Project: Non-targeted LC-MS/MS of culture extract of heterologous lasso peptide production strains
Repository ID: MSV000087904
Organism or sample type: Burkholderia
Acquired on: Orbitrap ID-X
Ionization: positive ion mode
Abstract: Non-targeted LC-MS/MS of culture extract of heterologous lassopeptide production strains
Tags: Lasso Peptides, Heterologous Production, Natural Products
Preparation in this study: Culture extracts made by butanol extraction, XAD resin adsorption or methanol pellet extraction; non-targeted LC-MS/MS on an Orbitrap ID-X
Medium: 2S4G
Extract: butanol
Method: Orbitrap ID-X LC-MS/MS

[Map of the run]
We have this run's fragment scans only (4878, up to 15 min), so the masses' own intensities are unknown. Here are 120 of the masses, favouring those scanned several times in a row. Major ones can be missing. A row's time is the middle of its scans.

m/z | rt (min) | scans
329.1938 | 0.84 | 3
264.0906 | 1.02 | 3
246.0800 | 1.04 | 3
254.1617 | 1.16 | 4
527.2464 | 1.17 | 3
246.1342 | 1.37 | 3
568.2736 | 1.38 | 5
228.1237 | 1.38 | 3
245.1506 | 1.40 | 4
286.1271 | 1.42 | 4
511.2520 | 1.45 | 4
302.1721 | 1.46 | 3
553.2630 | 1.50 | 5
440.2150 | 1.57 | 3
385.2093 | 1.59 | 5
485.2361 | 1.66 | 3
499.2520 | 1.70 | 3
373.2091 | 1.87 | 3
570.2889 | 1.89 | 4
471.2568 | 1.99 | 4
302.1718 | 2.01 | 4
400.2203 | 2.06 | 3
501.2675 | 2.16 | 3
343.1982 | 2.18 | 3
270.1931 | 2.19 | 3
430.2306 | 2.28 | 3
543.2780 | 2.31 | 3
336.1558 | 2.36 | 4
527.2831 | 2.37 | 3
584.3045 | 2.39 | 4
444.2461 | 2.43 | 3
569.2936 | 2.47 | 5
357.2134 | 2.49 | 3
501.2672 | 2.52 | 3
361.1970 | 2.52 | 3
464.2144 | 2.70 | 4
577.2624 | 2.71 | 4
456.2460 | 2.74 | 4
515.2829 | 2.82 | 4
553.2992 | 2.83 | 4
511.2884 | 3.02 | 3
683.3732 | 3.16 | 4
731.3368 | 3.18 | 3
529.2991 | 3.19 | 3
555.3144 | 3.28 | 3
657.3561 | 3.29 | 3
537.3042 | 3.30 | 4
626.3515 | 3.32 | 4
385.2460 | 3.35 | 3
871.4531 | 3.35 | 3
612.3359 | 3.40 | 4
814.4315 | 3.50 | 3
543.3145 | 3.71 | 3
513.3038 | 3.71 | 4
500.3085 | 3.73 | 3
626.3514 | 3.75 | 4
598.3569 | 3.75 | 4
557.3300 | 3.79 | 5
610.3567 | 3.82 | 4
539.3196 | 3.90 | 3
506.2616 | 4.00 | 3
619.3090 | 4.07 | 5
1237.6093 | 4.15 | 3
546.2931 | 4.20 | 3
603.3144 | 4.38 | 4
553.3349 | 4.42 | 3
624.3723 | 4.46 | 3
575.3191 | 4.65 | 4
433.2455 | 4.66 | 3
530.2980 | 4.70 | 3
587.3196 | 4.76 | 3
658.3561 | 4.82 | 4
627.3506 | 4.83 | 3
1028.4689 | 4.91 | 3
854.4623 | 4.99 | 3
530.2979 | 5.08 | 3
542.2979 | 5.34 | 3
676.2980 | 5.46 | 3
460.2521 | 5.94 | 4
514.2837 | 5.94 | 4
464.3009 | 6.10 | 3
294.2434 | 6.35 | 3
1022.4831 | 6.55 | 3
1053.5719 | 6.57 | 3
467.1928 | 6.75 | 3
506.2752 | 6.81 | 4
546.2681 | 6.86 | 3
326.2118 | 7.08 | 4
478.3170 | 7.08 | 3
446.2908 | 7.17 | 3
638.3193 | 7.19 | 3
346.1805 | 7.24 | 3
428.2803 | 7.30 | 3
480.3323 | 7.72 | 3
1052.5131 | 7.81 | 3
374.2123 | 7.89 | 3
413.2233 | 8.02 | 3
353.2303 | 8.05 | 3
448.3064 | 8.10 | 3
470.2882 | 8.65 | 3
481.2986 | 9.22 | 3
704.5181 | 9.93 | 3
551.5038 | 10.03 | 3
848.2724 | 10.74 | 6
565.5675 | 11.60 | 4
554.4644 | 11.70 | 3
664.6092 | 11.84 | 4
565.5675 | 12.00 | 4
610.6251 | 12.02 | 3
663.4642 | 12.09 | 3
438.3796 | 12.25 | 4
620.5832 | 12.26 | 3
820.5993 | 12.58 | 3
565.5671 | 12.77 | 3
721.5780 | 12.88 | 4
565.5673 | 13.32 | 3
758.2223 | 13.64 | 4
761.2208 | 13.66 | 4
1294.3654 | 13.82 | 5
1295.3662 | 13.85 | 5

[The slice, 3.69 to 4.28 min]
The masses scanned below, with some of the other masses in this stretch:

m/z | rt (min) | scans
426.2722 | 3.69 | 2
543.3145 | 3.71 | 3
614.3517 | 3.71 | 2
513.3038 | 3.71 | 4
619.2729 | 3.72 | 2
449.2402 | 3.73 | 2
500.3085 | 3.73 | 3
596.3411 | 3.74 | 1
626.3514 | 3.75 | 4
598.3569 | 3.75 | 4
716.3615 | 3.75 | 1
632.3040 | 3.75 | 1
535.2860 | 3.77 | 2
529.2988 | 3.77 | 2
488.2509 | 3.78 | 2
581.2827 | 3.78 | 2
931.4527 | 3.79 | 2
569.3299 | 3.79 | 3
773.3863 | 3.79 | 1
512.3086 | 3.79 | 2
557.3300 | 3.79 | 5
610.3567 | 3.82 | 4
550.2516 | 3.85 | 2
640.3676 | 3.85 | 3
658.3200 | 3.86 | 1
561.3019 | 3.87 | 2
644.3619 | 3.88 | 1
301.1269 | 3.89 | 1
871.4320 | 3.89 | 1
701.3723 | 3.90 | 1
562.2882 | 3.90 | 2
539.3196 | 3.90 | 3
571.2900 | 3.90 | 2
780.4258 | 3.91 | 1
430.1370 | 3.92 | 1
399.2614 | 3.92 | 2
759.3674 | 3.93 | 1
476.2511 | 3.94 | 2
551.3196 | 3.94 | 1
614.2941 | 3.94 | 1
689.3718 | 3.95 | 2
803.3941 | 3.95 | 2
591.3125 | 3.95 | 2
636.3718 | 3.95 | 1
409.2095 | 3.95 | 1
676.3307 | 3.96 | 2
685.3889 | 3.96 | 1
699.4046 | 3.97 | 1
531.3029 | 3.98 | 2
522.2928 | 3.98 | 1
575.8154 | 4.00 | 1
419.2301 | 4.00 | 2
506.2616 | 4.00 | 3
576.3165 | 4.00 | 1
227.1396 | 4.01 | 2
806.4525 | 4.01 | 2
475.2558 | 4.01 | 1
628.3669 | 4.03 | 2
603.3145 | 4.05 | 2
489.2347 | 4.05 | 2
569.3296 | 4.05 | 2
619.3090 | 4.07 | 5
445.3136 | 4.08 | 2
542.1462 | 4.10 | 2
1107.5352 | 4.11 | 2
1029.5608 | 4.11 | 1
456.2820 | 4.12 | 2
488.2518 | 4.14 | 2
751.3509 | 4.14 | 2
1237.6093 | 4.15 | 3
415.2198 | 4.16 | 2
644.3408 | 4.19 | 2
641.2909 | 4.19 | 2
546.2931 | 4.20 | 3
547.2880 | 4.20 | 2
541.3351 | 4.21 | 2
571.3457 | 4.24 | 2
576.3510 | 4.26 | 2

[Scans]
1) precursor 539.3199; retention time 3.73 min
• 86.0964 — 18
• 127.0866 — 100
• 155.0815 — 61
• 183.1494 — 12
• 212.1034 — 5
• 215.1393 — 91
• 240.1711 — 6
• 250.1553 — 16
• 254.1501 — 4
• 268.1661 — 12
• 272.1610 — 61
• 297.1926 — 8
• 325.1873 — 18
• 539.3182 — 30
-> Ion C25H43N6O7+, likely [M+H]+ of C25H42N6O7; structure open. Likely class: Polypeptides.
Ranked candidates for C25H42N6O7 [M+H]+:
  CCC(C)C(NC(=O)C1CCCN1C(=O)CN)C(=O)NCC(=O)N1CCCC1C(=O)NC(C(=O)O)C(C)C, p=0.25
  CC(C)CC(NC(=O)C1CCCN1C(=O)CN)C(=O)NCC(=O)N1CCCC1C(=O)NC(C(=O)O)C(C)C (in silico), p=0.06
  something else, p=0.69
Peak formulas, by exact mass:
  539.3182: precursor
  325.1873: C15H25N4O4+
  297.1926: C14H25N4O3+
  272.1610: C12H22N3O4+
  268.1661: C13H22N3O3+
  250.1553: C13H20N3O2+
  240.1711: C12H22N3O2+
  215.1393: C10H19N2O3+
  212.1034: C9H14N3O3+
  183.1494: C10H19N2O+
  155.0815: C7H11N2O2+
  127.0866: C6H11N2O+
  86.0964: C5H12N+

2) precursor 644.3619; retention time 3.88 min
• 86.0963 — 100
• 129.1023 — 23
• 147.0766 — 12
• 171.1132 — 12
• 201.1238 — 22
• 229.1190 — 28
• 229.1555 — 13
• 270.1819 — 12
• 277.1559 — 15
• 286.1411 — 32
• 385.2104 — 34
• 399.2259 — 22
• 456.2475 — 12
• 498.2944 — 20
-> Ion C28H50N7O10+, likely [M+H]+ of C28H49N7O10; structure open.
Peak formulas, by exact mass:
  399.2259: C20H33NO7+•
  385.2104: C19H31NO7+•
  277.1559: C15H21N2O3+
  270.1819: C13H24N3O3+
  229.1555: C11H21N2O3+
  201.1238: C9H17N2O3+
  171.1132: C8H15N2O2+
  147.0766: C5H11N2O3+
  129.1023: C6H13N2O+
  86.0963: C5H12N+

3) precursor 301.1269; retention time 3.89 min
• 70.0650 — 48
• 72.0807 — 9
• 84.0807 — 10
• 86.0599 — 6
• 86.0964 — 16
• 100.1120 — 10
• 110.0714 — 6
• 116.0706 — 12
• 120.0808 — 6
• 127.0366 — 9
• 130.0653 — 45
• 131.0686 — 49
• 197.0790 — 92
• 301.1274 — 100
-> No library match. No confident formula. Small ions: 130.0653 C9H8N+, 120.0808 C8H10N+, 116.0706 C5H10NO2+, 110.0714 C5H8N3+, 100.1120 C6H14N+, 86.0964 C5H12N+, 86.0599 C4H8NO+, 84.0807 C5H10N+, 72.0807 C4H10N+, 70.0650 C4H8N+. Commonly read as 130.0653 (indole methylene), 86.0964 (leucine or isoleucine immonium), 70.0650 (proline immonium), though other structures fit.

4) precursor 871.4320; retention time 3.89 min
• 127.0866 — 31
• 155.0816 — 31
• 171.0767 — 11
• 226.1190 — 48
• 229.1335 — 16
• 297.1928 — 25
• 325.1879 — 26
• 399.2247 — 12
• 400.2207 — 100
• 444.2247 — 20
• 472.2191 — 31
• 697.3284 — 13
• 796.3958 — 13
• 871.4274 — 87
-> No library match. No confident formula. Small ions: 171.0767 C7H11N2O3+, 155.0816 C7H11N2O2+, 127.0866 C6H11N2O+.

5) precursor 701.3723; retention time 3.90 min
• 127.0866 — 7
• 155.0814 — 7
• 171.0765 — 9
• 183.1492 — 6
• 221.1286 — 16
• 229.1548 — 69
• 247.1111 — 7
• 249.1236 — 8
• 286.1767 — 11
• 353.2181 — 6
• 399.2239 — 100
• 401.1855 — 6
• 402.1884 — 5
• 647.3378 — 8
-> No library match. Tentative formulas, best first: C30H57N2O16+, score 0.33. Small ions: 171.0765 C7H11N2O3+, 155.0814 C7H11N2O2+, 127.0866 C6H11N2O+.

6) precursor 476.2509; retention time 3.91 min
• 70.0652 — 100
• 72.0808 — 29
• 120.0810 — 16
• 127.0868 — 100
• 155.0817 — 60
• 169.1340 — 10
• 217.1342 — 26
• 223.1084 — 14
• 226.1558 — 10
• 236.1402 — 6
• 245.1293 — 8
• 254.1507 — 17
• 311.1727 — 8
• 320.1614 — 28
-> [M+H]+ of C23H33N5O6; probably CC(C)C(NC(=O)CNC(=O)C1CCCN1C(=O)C(N)Cc1ccccc1)C(=O)NCC(=O)O or a near isomer. Likely class: Polypeptides.
Peak formulas, by exact mass:
  320.1614: C16H22N3O4+
  254.1507: C12H20N3O3+
  245.1293: C14H17N2O2+
  236.1402: C12H18N3O2+
  226.1558: C11H20N3O2+
  223.1084: C11H15N2O3+
  217.1342: C13H17N2O+
  169.1340: C9H17N2O+
  155.0817: C7H11N2O2+
  127.0868: C6H11N2O+
  120.0810: C8H10N+
  72.0808: C4H10N+
  70.0652: C4H8N+

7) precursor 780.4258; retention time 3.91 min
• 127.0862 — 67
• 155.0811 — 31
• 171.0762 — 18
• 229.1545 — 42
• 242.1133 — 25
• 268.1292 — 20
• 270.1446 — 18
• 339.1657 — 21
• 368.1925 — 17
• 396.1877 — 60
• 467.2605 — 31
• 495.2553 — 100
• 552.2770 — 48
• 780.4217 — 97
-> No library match. No confident formula. Small ions: 171.0762 C7H11N2O3+.

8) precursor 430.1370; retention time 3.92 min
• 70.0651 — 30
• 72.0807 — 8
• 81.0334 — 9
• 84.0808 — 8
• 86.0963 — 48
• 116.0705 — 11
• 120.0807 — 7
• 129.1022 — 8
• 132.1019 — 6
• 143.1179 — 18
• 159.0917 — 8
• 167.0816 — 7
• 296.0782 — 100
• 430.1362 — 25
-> [M+H]+ of C19H19N5O7; best candidate, uncertain: O=c1[nH]c(=O)c2nc(-c3c[nH]c4ccccc34)c(=O)n(CC(O)C(O)C(O)CO)c2[nH]1. Likely class: Pteridines and derivatives.
Ranked candidates for C19H19N5O7 [M+H]+:
  O=c1[nH]c(=O)c2nc(-c3c[nH]c4ccccc34)c(=O)n(CC(O)C(O)C(O)CO)c2[nH]1, p=0.52
  something else, p=0.48
Peak formulas, by exact mass:
  430.1362: precursor
  296.0782: C14H10N5O3+
  167.0816: C8H11N2O2+
  159.0917: C10H11N2+
  129.1022: C6H13N2O+
  120.0807: C8H10N+
  116.0705: C5H10NO2+
  86.0963: C5H12N+
  84.0808: C5H10N+
  81.0334: C5H5O+
  72.0807: C4H10N+
  70.0651: C4H8N+

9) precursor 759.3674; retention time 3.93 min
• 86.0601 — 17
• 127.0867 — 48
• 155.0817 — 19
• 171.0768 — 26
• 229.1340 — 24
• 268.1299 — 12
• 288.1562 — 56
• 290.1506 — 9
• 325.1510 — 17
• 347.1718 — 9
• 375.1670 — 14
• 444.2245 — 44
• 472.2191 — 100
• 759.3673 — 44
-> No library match. Tentative formulas, best first: C34H55N4O15+, score 0.23. Small ions: 171.0768 C7H11N2O3+, 155.0817 C7H11N2O2+, 127.0867 C6H11N2O+, 86.0601 C4H8NO+.

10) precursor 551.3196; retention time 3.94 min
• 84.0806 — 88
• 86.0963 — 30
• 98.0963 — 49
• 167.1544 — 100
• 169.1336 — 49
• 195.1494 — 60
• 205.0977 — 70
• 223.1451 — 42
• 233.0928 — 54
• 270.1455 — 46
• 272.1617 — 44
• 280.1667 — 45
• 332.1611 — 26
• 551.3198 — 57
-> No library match. Tentative formulas, best first: C26H43N6O7+, score 0.12; C25H47N2O11+, score 0.09. Small ions: 169.1336 C9H17N2O+, 167.1544 C10H19N2+, 98.0963 C6H12N+, 86.0963 C5H12N+, 84.0806 C5H10N+. Commonly read as 86.0963 (leucine or isoleucine immonium), 84.0806 (lysine or pipecolate immonium), though other structures fit.

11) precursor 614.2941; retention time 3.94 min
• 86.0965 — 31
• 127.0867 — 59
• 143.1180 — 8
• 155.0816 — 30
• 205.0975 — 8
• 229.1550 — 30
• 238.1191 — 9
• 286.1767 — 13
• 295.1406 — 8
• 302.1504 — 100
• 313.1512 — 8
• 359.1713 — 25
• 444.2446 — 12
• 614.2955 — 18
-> Tentative composition C29H40N7O8+.
Peak formulas, by exact mass:
  614.2955: precursor
  444.2446: C19H34N5O7+
  313.1512: C13H21N4O5+
  302.1504: C16H20N3O3+
  295.1406: C13H19N4O4+
  238.1191: C11H16N3O3+
  229.1550: C11H21N2O3+
  205.0975: C11H13N2O2+
  155.0816: C7H11N2O2+
  143.1180: C7H15N2O+
  127.0867: C6H11N2O+
  86.0965: C5H12N+

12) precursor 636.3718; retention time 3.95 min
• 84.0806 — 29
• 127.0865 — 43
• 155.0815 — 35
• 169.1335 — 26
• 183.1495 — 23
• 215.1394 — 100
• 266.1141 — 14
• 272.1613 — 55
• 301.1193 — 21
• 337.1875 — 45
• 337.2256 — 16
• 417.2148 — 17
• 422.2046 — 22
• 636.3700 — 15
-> Tentative composition C30H50N7O8+. This ion alone may not settle the call.
Peak formulas, by exact mass:
  636.3700: precursor
  422.2046: C19H28N5O6+
  337.1875: C16H25N4O4+
  215.1394: C10H19N2O3+
  183.1495: C10H19N2O+
  169.1335: C9H17N2O+
  155.0815: C7H11N2O2+
  127.0865: C6H11N2O+
  84.0806: C5H10N+

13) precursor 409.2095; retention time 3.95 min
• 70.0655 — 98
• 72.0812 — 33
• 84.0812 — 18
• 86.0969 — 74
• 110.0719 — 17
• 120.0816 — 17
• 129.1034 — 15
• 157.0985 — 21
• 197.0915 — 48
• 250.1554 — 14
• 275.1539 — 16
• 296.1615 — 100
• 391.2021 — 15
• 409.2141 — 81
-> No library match. No confident formula. Small ions: 86.0969 C5H12N+, 84.0812 C5H10N+, 72.0812 C4H10N+, 70.0655 C4H8N+. Commonly read as 86.0969 (leucine or isoleucine immonium), 84.0812 (lysine or pipecolate immonium), 70.0655 (proline immonium), though other structures fit.

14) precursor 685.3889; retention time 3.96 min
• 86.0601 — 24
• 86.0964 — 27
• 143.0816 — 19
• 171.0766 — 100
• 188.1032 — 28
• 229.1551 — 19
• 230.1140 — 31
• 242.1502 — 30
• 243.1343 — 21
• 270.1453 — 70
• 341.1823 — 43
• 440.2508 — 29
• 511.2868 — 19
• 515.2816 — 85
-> Ion C30H53N8O10+, likely [M+H]+ of C30H52N8O10; structure open.
Peak formulas, by exact mass:
  515.2816: C22H39N6O8+
  511.2868: C23H39N6O7+
  243.1343: C11H19N2O4+
  242.1502: C11H20N3O3+
  230.1140: C9H16N3O4+
  229.1551: C11H21N2O3+
  188.1032: C7H14N3O3+
  171.0766: C7H11N2O3+
  143.0816: C6H11N2O2+
  86.0964: C5H12N+
  86.0601: C4H8NO+

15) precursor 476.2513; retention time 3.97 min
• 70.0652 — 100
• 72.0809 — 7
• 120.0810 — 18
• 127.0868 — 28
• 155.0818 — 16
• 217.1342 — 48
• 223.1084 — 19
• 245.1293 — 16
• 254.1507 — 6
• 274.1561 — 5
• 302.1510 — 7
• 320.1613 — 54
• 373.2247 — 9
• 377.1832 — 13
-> Ion C23H34N5O6+, likely [M+H]+ of C23H33N5O6; structure open. Likely class: Polypeptides.
Ranked candidates for C23H33N5O6 [M+H]+:
  CC(C)C(NC(=O)CN)C(=O)N1CCCC1C(=O)NCC(=O)NC(Cc1ccccc1)C(=O)O (in silico), p=0.18
  something else, p=0.82
Peak formulas, by exact mass:
  377.1832: C18H25N4O5+ (C5H9NO lost)
  320.1613: C16H22N3O4+
  302.1510: C16H20N3O3+
  274.1561: C15H20N3O2+
  254.1507: C12H20N3O3+
  245.1293: C14H17N2O2+
  223.1084: C11H15N2O3+
  217.1342: C13H17N2O+
  155.0818: C7H11N2O2+
  127.0868: C6H11N2O+
  120.0810: C8H10N+
  72.0809: C4H10N+
  70.0652: C4H8N+

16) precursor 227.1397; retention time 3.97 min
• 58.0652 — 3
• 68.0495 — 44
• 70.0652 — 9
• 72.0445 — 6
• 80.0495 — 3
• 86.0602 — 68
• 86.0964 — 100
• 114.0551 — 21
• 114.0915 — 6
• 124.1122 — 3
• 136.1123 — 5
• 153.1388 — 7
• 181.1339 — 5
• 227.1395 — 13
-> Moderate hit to cyclo(L-Leu-L-4-Hyp), CC(C)CC1NC(=O)C2CC(O)CN2C1=O; C11H18N2O3 as [M+H]+. The formula is firmer than the structure. Class: Organic acids and derivatives / Carboxylic acids and derivatives.
Peak formulas, by exact mass:
  227.1395: precursor
  181.1339: C10H17N2O+ (CH2O2 lost)
  153.1388: C9H17N2+ (C2H2O3 lost)
  136.1123: C9H14N+ (C2H5NO3 lost)
  124.1122: C8H14N+
  114.0915: C6H12NO+
  114.0551: C5H8NO2+
  86.0964: C5H12N+
  86.0602: C4H8NO+
  80.0495: C5H6N+
  72.0445: C3H6NO+
  70.0652: C4H8N+
  68.0495: C4H6N+
  58.0652: C3H8N+

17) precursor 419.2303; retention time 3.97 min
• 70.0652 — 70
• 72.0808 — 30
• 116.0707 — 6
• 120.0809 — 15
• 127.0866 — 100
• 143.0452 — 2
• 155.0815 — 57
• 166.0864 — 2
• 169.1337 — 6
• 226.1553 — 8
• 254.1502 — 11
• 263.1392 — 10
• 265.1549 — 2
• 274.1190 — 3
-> Ion C21H31N4O5+, likely [M+H]+ of C21H30N4O5; structure open. Likely class: Polypeptides.
Ranked candidates for C21H30N4O5 [M+H]+:
  CC(C)C(NC(=O)C1CCCN1C(=O)CN)C(=O)NC(Cc1ccccc1)C(=O)O (in silico), p=0.16
  something else, p=0.84
Peak formulas, by exact mass:
  263.1392: C14H19N2O3+
  254.1502: C12H20N3O3+
  226.1553: C11H20N3O2+
  169.1337: C9H17N2O+
  155.0815: C7H11N2O2+
  127.0866: C6H11N2O+
  120.0809: C8H10N+
  116.0707: C5H10NO2+
  72.0808: C4H10N+
  70.0652: C4H8N+

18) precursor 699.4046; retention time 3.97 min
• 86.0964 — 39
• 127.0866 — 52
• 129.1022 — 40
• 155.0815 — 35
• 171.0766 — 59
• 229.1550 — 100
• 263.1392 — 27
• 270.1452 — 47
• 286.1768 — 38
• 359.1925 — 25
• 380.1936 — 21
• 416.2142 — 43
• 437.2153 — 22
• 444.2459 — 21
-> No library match. No confident formula. Small ions: 171.0766 C7H11N2O3+, 155.0815 C7H11N2O2+, 129.1022 C6H13N2O+, 127.0866 C6H11N2O+, 86.0964 C5H12N+. Commonly read as 86.0964 (leucine or isoleucine immonium), though other structures fit.

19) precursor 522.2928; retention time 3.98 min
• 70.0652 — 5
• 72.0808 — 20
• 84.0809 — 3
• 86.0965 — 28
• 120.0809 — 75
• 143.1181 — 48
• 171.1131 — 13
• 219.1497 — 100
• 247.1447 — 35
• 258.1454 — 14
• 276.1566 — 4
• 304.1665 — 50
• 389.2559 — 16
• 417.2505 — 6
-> Ion C25H40N5O7+, likely [M+H]+ of C25H39N5O7; structure open. Likely class: Polypeptides.
Peak formulas, by exact mass:
  417.2505: C22H33N4O4+
  389.2559: C21H33N4O3+
  304.1665: C16H22N3O3+
  258.1454: C11H20N3O4+
  247.1447: C14H19N2O2+
  219.1497: C13H19N2O+
  171.1131: C8H15N2O2+
  143.1181: C7H15N2O+
  120.0809: C8H10N+
  86.0965: C5H12N+
  72.0808: C4H10N+
  70.0652: C4H8N+

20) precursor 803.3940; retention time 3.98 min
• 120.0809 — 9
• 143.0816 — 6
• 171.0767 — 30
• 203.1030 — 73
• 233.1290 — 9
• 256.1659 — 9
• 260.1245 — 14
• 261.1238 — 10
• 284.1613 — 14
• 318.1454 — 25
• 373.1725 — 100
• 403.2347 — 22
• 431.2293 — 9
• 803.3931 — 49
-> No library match. No confident formula. Small ions: 171.0767 C7H11N2O3+, 143.0816 C6H11N2O2+, 120.0809 C8H10N+.

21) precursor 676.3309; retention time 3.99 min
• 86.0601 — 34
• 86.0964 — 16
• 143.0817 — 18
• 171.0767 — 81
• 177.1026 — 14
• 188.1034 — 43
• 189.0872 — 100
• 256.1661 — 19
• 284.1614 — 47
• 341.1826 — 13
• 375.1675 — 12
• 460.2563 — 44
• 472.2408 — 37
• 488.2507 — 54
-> Ion C31H46N7O10+, likely [M+H]+ of C31H45N7O10; structure open. Likely class: Carboxylic acids and derivatives.
Peak formulas, by exact mass:
  472.2408: C20H34N5O8+
  375.1675: C18H23N4O5+
  341.1826: C15H25N4O5+
  256.1661: C12H22N3O3+
  189.0872: C7H13N2O4+
  188.1034: C7H14N3O3+
  177.1026: C10H13N2O+
  171.0767: C7H11N2O3+
  143.0817: C6H11N2O2+
  86.0964: C5H12N+
  86.0601: C4H8NO+

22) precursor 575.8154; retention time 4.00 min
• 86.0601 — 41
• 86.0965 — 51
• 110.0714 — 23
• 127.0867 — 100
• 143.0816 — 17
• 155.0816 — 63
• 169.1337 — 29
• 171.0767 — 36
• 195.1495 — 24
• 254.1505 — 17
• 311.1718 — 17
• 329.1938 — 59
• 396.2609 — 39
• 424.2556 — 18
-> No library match. No confident formula. Small ions: 171.0767 C7H11N2O3+, 169.1337 C9H17N2O+, 155.0816 C7H11N2O2+, 143.0816 C6H11N2O2+, 127.0867 C6H11N2O+, 110.0714 C5H8N3+, 86.0965 C5H12N+, 86.0601 C4H8NO+. Commonly read as 110.0714 (histidine immonium), 86.0965 (leucine or isoleucine immonium), though other structures fit.

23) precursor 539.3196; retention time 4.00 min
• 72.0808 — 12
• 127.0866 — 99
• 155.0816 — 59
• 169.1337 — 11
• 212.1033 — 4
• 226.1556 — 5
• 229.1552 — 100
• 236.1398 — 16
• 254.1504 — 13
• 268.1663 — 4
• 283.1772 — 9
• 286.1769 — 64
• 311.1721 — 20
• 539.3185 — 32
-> Ion C25H43N6O7+, likely [M+H]+ of C25H42N6O7; structure open. Likely class: Polypeptides.
Peak formulas, by exact mass:
  539.3185: precursor
  311.1721: C14H23N4O4+
  286.1769: C13H24N3O4+
  283.1772: C13H23N4O3+
  254.1504: C12H20N3O3+
  236.1398: C12H18N3O2+
  229.1552: C11H21N2O3+
  226.1556: C11H20N3O2+
  212.1033: C9H14N3O3+
  169.1337: C9H17N2O+
  155.0816: C7H11N2O2+
  127.0866: C6H11N2O+
  72.0808: C4H10N+

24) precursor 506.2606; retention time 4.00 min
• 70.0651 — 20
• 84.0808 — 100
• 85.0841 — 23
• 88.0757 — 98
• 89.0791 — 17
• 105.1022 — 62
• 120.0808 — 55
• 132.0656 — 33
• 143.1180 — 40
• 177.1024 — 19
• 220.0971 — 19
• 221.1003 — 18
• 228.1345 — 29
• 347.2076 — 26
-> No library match. No confident formula. Small ions: 143.1180 C7H15N2O+, 132.0656 C5H10NO3+, 120.0808 C8H10N+, 105.1022 C4H13N2O+, 88.0757 C4H10NO+, 84.0808 C5H10N+, 70.0651 C4H8N+. Commonly read as 120.0808 (phenylalanine immonium), 84.0808 (lysine or pipecolate immonium), 70.0651 (proline immonium), though other structures fit.

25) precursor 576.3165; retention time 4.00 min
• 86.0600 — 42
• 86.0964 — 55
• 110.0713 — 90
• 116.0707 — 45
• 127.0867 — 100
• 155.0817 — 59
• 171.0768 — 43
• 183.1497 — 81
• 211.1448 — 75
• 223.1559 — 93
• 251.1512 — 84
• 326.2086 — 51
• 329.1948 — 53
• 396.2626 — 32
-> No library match. No confident formula. Small ions: 171.0768 C7H11N2O3+, 155.0817 C7H11N2O2+, 127.0867 C6H11N2O+, 116.0707 C5H10NO2+, 110.0713 C5H8N3+, 86.0964 C5H12N+, 86.0600 C4H8NO+. Commonly read as 110.0713 (histidine immonium), 86.0964 (leucine or isoleucine immonium), though other structures fit.

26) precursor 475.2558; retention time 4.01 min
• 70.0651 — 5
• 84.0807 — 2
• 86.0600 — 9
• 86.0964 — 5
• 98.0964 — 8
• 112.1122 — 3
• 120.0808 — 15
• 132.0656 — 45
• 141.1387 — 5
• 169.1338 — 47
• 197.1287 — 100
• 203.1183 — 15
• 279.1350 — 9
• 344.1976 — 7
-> Ion C24H35N4O6+, likely [M+H]+ of C24H34N4O6; structure open. Likely class: Carboxylic acids and derivatives.
Peak formulas, by exact mass:
  344.1976: C19H26N3O3+
  279.1350: C14H19N2O4+
  203.1183: C12H15N2O+
  197.1287: C10H17N2O2+
  169.1338: C9H17N2O+
  141.1387: C8H17N2+
  132.0656: C5H10NO3+
  120.0808: C8H10N+
  98.0964: C6H12N+
  86.0964: C5H12N+
  86.0600: C4H8NO+
  70.0651: C4H8N+

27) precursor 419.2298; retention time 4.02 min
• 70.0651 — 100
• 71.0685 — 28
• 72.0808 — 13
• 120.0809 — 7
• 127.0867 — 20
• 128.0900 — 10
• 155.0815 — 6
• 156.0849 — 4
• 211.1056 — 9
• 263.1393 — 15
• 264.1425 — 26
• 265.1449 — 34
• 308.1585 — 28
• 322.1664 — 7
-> Composition C21H31N4O5+; not identified further. Likely class: Polypeptides. May be an in-source fragment.
Peak formulas, by exact mass:
  322.1664: C17H24NO5+ (C4H7N3 lost)
  263.1393: C14H19N2O3+
  155.0815: C7H11N2O2+
  127.0867: C6H11N2O+
  120.0809: C8H10N+
  72.0808: C4H10N+
  70.0651: C4H8N+

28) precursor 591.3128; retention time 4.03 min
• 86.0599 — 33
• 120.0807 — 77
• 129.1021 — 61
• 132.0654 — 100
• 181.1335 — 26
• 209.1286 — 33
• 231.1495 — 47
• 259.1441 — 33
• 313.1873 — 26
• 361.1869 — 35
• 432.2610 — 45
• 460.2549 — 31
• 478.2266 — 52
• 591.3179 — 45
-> Ion C26H44N6NaO8+, likely [M+Na]+ of C26H44N6O8; structure open. This ion alone may not settle the call.
Peak formulas, by exact mass:
  591.3179: precursor
  478.2266: C20H33N5NaO7+
  313.1873: C14H25N4O4+
  259.1441: C15H19N2O2+
  231.1495: C14H19N2O+
  209.1286: C11H17N2O2+
  181.1335: C10H17N2O+
  132.0654: C5H10NO3+
  129.1021: C6H13N2O+
  120.0807: C8H10N+
  86.0599: C4H8NO+

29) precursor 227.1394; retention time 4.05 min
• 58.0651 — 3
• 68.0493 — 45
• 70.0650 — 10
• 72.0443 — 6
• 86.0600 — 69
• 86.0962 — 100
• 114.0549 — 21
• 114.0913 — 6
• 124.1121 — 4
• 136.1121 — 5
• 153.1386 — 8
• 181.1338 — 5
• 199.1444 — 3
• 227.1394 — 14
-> [M+H]+ of cyclo(L-Leu-L-4-Hyp) (C11H18N2O3); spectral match. CC(C)CC1NC(=O)C2CC(O)CN2C1=O Stereochemistry is not determined. (Organic acids and derivatives / Carboxylic acids and derivatives).
Peak formulas, by exact mass:
  227.1394: precursor
  199.1444: C10H19N2O2+ (CO lost)
  181.1338: C10H17N2O+ (CH2O2 lost)
  153.1386: C9H17N2+ (C2H2O3 lost)
  136.1121: C9H14N+ (C2H5NO3 lost)
  124.1121: C8H14N+
  114.0913: C6H12NO+
  114.0549: C5H8NO2+
  86.0962: C5H12N+
  86.0600: C4H8NO+
  72.0443: C3H6NO+
  70.0650: C4H8N+
  68.0493: C4H6N+
  58.0651: C3H8N+

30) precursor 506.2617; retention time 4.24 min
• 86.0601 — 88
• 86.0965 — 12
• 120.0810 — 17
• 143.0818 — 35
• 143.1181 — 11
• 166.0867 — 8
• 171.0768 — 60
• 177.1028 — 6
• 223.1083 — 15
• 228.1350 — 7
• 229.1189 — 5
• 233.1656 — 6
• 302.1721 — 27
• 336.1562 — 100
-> Ion C24H36N5O7+, likely [M+H]+ of C24H35N5O7; structure open. Likely class: Carboxylic acids and derivatives.
Ranked candidates for C24H35N5O7 [M+H]+:
  CC(C)CC(NC(=O)CN)C(=O)N1CC(O)CC1C(=O)NCC(=O)NC(Cc1ccccc1)C(=O)O (in silico), p=0.07
  CCC(C)C(NC(=O)CN)C(=O)N1CC(O)CC1C(=O)NCC(=O)NC(Cc1ccccc1)C(=O)O (in silico), p=0.03
  something else, p=0.90
Peak formulas, by exact mass:
  336.1562: C16H22N3O5+
  302.1721: C13H24N3O5+
  233.1656: C14H21N2O+
  229.1189: C10H17N2O4+
  228.1350: C10H18N3O3+
  223.1083: C11H15N2O3+
  177.1028: C10H13N2O+
  171.0768: C7H11N2O3+
  166.0867: C9H12NO2+
  143.1181: C7H15N2O+
  143.0818: C6H11N2O2+
  120.0810: C8H10N+
  86.0965: C5H12N+
  86.0601: C4H8NO+

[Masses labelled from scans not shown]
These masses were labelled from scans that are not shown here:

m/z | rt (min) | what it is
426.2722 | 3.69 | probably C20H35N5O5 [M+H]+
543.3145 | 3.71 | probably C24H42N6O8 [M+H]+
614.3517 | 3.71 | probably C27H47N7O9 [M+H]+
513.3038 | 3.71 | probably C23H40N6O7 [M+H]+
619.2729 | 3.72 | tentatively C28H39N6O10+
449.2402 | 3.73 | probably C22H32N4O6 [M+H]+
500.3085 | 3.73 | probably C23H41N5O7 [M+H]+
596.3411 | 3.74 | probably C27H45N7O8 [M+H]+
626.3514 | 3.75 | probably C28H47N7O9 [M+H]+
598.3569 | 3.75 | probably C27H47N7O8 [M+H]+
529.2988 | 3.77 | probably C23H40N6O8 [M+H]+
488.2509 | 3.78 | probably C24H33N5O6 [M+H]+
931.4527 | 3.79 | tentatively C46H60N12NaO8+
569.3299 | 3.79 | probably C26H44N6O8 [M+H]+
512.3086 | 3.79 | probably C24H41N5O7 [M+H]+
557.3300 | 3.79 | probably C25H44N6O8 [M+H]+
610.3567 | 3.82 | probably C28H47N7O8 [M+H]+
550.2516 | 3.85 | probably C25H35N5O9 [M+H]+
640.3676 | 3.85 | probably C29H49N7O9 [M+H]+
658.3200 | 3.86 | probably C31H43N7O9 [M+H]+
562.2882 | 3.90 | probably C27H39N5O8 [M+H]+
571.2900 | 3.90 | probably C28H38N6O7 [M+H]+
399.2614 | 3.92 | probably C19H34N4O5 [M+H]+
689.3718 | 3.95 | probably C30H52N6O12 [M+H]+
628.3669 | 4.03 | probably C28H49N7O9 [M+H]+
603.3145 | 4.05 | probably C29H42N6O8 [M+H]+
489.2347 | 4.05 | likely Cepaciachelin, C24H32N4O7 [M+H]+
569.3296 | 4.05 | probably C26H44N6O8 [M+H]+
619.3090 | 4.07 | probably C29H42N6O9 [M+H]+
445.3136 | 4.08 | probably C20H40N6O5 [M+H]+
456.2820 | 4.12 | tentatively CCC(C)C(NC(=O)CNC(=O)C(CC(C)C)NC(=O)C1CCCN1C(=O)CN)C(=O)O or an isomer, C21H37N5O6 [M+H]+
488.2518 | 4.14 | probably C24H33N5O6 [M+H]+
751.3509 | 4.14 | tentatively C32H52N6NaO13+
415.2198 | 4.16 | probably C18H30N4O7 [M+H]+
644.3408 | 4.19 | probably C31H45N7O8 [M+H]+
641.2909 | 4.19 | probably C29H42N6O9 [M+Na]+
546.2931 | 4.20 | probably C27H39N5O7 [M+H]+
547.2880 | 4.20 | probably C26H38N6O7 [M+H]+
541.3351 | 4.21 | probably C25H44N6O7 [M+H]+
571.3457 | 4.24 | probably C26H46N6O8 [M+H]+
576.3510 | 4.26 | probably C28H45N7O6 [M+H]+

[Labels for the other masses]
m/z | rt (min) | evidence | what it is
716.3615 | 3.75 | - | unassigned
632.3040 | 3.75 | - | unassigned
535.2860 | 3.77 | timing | probably [M+Na]+ of the molecule that gives 513.3038 (C23H40N6O7)
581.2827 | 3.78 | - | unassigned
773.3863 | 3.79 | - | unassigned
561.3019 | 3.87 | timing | probably [M+Na]+ of the molecule that gives 539.3196 (C25H42N6O7)
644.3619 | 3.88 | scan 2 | probably C28H49N7O10 [M+H]+
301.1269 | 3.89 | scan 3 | unassigned
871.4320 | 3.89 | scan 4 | unassigned
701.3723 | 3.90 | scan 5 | unassigned
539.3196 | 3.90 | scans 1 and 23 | probably C25H42N6O7 [M+H]+
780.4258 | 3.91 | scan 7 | unassigned
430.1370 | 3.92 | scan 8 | tentatively O=c1[nH]c(=O)c2nc(-c3c[nH]c4ccccc34)c(=O)n(CC(O)C(O)C(O)CO)c2[nH]1, C19H19N5O7 [M+H]+
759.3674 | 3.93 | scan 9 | unassigned
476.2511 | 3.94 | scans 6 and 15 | likely CC(C)C(NC(=O)CNC(=O)C1CCCN1C(=O)C(N)Cc1ccccc1)C(=O)NCC(=O)O or an isomer, C23H33N5O6 [M+H]+
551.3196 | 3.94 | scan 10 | unassigned
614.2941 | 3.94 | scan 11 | tentatively C29H40N7O8+
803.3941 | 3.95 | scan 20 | unassigned
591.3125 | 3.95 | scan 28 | probably C26H44N6O8 [M+Na]+
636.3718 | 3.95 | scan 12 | tentatively C30H50N7O8+
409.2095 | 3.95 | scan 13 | unassigned
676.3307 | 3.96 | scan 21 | probably C31H45N7O10 [M+H]+
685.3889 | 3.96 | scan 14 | probably C30H52N8O10 [M+H]+
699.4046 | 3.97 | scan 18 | unassigned
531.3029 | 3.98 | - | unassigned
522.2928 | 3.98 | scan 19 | probably C25H39N5O7 [M+H]+
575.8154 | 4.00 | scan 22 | unassigned
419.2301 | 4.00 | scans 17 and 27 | probably C21H30N4O5 [M+H]+
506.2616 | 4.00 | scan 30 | probably C24H35N5O7 [M+H]+
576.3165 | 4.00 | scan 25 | unassigned
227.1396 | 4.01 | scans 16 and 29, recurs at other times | putatively cyclo(L-Leu-L-4-Hyp) or an isomer, C11H18N2O3 [M+H]+ (perhaps background, or a peak's tail)
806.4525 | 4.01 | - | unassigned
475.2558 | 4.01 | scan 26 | probably C24H34N4O6 [M+H]+
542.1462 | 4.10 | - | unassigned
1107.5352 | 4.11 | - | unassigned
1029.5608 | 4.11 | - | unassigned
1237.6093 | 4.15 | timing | probably [2M+H]+ of the molecule that gives 619.3090 (C29H42N6O9)

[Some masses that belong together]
- At 3.71 min, 2 masses probably come from one molecule, C23H40N6O7: 513.3038 [M+H]+ and 535.2860 [M+Na]+.
- At 3.90 min, 2 masses probably come from one molecule, C25H42N6O7: 539.3196 [M+H]+ and 561.3019 [M+Na]+.
- At 4.07 min, 2 masses probably come from one molecule, C29H42N6O9: 619.3090 [M+H]+ and 1237.6093 [2M+H]+.